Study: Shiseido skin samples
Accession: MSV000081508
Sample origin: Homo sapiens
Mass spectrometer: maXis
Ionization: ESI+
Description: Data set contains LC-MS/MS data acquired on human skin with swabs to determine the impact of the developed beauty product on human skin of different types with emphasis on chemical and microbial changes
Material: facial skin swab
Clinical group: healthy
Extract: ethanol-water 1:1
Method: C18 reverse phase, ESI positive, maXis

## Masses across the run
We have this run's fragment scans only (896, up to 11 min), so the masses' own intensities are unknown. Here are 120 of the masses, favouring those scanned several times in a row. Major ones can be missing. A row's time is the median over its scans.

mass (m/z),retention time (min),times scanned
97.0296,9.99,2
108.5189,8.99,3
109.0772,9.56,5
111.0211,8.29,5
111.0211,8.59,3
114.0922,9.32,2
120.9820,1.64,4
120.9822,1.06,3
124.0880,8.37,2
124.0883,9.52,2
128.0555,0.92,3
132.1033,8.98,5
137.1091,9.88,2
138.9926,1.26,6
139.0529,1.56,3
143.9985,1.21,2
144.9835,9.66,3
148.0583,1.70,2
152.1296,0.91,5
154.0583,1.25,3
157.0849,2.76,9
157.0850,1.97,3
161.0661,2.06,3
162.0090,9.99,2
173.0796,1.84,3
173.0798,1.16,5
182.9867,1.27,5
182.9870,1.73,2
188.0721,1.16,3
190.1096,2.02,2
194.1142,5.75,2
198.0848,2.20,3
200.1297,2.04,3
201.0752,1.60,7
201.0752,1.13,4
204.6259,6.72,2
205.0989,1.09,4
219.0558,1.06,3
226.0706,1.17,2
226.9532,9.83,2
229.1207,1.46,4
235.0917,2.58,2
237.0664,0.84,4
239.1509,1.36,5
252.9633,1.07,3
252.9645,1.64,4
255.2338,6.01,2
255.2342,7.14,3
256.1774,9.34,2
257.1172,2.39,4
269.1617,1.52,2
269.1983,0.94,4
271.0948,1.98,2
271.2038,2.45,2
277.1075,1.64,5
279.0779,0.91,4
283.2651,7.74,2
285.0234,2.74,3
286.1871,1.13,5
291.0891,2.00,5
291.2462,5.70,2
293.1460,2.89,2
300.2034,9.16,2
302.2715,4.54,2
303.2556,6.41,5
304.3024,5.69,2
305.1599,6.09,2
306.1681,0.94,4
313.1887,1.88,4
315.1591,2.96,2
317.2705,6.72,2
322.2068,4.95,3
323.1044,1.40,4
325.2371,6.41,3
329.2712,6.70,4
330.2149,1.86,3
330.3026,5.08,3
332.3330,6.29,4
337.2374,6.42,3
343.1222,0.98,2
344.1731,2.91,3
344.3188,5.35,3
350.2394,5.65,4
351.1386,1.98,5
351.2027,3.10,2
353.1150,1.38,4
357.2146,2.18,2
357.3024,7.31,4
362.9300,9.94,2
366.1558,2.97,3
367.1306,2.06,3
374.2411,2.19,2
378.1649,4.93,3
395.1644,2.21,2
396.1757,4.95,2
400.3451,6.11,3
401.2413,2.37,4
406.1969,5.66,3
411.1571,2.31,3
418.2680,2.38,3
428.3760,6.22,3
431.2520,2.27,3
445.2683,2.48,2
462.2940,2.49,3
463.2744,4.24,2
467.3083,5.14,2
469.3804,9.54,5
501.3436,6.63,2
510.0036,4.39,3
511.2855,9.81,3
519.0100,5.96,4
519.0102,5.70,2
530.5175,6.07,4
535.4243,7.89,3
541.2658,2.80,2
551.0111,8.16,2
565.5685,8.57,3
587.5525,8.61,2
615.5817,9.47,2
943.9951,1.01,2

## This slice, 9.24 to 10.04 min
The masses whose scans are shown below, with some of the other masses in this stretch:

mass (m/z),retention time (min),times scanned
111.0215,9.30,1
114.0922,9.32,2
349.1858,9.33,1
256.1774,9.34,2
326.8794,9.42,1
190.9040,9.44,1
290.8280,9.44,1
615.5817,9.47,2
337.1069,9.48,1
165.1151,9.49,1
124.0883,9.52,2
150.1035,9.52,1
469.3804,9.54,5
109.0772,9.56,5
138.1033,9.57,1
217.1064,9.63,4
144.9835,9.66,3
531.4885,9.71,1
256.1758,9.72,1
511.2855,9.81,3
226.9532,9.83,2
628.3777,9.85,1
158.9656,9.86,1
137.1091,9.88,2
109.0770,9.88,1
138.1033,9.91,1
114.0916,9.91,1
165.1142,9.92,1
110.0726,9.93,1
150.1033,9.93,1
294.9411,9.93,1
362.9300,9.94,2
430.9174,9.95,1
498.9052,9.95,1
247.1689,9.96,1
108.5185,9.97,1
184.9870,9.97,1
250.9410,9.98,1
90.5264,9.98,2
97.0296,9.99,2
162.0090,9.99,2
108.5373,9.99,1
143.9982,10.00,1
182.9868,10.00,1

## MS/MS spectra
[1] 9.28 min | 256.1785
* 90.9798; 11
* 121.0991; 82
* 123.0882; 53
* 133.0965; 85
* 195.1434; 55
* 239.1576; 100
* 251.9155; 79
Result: Tentative composition C10H26NO6+. A better scan would help confirm this. Some main peaks are unassigned, so the spectrum may be mixed.

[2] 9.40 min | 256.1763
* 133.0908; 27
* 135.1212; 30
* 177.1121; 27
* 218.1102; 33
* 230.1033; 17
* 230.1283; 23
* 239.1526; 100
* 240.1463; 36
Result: The ion is C10H26NO6+. A better scan would help confirm this.

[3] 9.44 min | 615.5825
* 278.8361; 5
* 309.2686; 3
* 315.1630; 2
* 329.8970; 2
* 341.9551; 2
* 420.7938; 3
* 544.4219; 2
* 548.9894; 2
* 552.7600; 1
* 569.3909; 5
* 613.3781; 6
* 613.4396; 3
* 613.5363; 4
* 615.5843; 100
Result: Tentative composition C38H76N2NaO2+. This ion alone may not settle the call.

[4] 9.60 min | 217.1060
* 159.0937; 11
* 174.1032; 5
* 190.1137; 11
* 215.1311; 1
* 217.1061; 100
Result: Reads as inorganic or metal-containing ion. A better scan would help confirm this. (p = 0.73)

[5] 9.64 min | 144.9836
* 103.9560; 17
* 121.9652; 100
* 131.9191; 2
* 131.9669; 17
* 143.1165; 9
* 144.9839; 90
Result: Tentative composition C5H2N2NaS+. A better scan would help confirm this. Some main peaks are unassigned, so the spectrum may be mixed.

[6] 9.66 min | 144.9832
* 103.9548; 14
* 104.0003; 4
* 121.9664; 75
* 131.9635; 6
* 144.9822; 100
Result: The ion is C5H2N2NaS+. A better scan would help confirm this.

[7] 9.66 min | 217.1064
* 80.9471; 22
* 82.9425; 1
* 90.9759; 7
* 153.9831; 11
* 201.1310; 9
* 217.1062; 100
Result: Reads as inorganic or metal-containing ion. A better scan would help confirm this. (p = 0.73)

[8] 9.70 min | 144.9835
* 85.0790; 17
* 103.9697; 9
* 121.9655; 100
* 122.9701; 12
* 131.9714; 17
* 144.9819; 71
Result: Tentative composition C5H2N2NaS+. A better scan would help confirm this. Some main peaks are unassigned, so the spectrum may be mixed.

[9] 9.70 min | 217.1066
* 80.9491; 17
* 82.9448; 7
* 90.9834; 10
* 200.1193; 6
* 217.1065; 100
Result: Reads as inorganic or metal-containing ion. A better scan would help confirm this. (p = 0.77)

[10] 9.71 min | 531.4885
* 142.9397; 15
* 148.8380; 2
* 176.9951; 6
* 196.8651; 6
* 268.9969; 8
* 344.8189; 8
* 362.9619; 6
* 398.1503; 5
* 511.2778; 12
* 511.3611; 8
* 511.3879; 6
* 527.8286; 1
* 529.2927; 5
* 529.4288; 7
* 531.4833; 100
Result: The ion is C32H64N2NaO2+. This ion alone may not settle the call.

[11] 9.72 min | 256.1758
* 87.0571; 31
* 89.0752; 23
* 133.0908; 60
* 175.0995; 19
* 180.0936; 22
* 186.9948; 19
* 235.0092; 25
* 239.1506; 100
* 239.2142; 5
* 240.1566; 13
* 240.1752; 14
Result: The ion is C10H26NO6+. A better scan would help confirm this. Some main peaks are unassigned, so the spectrum may be mixed.

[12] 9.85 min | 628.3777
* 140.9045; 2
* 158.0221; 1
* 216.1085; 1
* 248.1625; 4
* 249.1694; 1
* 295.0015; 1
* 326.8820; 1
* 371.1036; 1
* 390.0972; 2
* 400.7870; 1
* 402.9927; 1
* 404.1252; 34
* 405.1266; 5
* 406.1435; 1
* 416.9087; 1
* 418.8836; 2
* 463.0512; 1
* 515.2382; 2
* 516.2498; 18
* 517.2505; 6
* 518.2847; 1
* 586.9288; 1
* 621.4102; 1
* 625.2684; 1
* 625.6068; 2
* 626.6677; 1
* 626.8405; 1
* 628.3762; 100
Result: [M+H]+ of C38H49N3O5; best candidate, uncertain: Bemotrizinol, CCCCC(CC)COc1ccc(-c2nc(-c3ccc(OC)cc3)nc(-c3ccc(OCC(CC)CCCC)cc3O)n2)c(O)c1. A better scan would help confirm this. (p = 0.53).
Peaks: 628.3762 = C38H50N3O5+ (precursor); 516.2498 = C30H34N3O5+; 404.1252 = C22H18N3O5+
Candidates for C38H49N3O5 [M+H]+, with the chance of each: Bemotrizinol, CCCCC(CC)COc1ccc(-c2nc(-c3ccc(OC)cc3)nc(-c3ccc(OCC(CC)CCCC)cc3O)n2)c(O)c1 (0.53); CCCCC(CC)COc1cc(O)cc(-c2nc(-c3ccc(OC)cc3)nc(-c3ccc(OCC(CC)CCCC)cc3O)n2)c1 (0.03); other (0.44)

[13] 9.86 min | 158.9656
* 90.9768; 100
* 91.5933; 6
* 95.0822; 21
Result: Reads as salt cluster ion. A better scan would help confirm this. (p = 0.93)

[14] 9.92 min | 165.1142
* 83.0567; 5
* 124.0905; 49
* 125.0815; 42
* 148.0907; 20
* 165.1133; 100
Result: The ion is C8H13N4+. A better scan would help confirm this.

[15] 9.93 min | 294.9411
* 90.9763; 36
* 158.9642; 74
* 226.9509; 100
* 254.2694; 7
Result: Reads as salt cluster ion. (p = 0.97)

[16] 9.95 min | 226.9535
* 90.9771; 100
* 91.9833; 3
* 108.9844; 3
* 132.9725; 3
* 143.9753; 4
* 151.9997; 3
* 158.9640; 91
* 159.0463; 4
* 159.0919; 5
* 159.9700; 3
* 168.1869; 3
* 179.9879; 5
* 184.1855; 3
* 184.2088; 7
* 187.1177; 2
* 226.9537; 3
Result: Reads as salt cluster ion. (p = 0.97)

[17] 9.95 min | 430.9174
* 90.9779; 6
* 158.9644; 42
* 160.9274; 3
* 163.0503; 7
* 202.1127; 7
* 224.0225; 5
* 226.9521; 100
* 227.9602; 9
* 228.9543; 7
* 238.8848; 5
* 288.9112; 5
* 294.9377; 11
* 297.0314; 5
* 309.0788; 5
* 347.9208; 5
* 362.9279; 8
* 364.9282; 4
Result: Reads as salt cluster ion. A better scan would help confirm this. (p = 0.63)

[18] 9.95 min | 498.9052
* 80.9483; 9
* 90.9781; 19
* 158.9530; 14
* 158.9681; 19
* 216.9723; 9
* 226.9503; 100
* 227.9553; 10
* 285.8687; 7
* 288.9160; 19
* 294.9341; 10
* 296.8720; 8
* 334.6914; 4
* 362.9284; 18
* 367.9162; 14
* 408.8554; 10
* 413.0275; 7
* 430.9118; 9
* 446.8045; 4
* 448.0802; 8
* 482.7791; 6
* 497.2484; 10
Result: Reads as salt cluster ion. (p = 0.80)

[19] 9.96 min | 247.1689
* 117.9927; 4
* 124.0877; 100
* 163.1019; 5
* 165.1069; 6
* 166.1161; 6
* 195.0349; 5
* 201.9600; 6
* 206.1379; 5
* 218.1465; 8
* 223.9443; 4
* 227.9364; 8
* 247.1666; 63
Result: Tentative composition C12H19N6+. A better scan would help confirm this. (p = 0.86).
Peaks: 247.1666 = C12H19N6+ (precursor); 206.1379 = C10H16N5+ (loss of C2H3N); 124.0877 = C6H10N3+

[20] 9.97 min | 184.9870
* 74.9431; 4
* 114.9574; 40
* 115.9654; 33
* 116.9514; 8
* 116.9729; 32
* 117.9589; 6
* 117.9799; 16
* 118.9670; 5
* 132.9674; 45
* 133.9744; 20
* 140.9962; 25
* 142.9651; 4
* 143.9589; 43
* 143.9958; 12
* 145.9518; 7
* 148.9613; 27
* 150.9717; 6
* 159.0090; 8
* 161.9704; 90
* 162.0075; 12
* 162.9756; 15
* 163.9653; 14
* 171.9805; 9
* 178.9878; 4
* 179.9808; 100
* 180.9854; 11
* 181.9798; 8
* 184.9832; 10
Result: Reads as inorganic or metal-containing ion. (p = 0.80)

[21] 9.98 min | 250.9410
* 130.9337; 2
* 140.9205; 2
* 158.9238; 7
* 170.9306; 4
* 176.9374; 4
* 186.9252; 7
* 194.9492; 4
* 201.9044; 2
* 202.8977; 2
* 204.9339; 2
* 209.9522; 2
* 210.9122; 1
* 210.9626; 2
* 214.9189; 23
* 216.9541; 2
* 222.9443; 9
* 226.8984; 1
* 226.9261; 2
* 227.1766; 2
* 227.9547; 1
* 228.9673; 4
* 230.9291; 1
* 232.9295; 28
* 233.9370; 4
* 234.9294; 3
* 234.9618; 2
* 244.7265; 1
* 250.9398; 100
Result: Reads as inorganic or metal-containing ion. (p = 0.80)

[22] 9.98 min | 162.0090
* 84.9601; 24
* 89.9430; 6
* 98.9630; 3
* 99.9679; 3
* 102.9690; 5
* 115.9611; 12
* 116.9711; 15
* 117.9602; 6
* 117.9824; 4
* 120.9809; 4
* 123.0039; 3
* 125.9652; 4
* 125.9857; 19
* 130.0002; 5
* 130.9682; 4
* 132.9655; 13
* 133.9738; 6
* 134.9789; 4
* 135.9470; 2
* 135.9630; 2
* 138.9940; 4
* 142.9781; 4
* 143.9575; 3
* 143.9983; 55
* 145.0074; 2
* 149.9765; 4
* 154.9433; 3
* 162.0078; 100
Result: Reads as inorganic or metal-containing ion. A better scan would help confirm this. (p = 0.78)

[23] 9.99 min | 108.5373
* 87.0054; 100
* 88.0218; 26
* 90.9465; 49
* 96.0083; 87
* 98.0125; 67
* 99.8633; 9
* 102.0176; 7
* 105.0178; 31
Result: Reads as inorganic or metal-containing ion. A better scan would help confirm this. (p = 0.75)

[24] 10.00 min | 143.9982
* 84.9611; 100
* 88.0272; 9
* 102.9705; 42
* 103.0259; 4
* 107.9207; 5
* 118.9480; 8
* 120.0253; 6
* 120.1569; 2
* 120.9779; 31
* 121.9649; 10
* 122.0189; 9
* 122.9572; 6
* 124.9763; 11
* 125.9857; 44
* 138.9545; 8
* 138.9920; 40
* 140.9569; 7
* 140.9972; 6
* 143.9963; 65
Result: Reads as inorganic or metal-containing ion. (p = 0.80)

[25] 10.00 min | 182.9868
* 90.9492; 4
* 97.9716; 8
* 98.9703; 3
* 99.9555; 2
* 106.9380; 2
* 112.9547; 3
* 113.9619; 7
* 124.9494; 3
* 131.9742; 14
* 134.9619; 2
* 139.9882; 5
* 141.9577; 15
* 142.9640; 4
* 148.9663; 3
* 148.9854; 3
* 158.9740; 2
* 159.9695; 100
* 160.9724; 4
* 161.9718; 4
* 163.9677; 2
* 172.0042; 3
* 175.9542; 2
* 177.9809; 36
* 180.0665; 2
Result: Reads as inorganic or metal-containing ion. (p = 0.80)

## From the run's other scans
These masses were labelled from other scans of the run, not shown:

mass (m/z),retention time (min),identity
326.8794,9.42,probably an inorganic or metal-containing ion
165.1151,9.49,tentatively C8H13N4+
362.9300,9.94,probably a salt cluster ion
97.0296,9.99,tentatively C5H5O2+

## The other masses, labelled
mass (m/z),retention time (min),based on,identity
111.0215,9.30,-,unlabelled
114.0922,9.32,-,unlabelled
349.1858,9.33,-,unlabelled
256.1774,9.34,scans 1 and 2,tentatively C10H26NO6+ (the spectrum may be mixed)
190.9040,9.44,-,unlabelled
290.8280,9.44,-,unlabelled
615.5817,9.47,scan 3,tentatively C38H76N2NaO2+
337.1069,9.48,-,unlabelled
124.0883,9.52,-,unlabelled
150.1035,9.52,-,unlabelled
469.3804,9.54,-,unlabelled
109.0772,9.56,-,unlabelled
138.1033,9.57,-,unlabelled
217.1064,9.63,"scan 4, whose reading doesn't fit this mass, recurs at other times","unlabelled (perhaps background, or a peak's tail)"
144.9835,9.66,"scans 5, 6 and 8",tentatively C5H2N2NaS+ (the spectrum may be mixed)
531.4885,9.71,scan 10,probably C32H64N2NaO2+
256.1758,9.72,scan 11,probably C10H26NO6+ (the spectrum may be mixed)
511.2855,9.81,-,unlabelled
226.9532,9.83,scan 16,probably a salt cluster ion
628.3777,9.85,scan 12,"tentatively Bemotrizinol, C38H49N3O5 [M+H]+, usually a lab contaminant"
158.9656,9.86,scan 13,probably a salt cluster ion
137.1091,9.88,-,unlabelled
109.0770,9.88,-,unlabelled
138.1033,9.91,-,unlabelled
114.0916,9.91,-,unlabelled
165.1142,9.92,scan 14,probably C8H13N4+
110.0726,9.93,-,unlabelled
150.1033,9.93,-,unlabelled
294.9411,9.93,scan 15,probably a salt cluster ion
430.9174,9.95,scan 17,probably a salt cluster ion
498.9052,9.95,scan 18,probably a salt cluster ion
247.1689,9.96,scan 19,tentatively C12H19N6+
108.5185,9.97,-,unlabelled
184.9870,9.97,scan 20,probably an inorganic or metal-containing ion
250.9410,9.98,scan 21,probably an inorganic or metal-containing ion
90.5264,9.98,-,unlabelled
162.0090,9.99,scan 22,probably an inorganic or metal-containing ion
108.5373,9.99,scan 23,probably an inorganic or metal-containing ion
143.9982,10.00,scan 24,probably an inorganic or metal-containing ion
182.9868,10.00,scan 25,probably an inorganic or metal-containing ion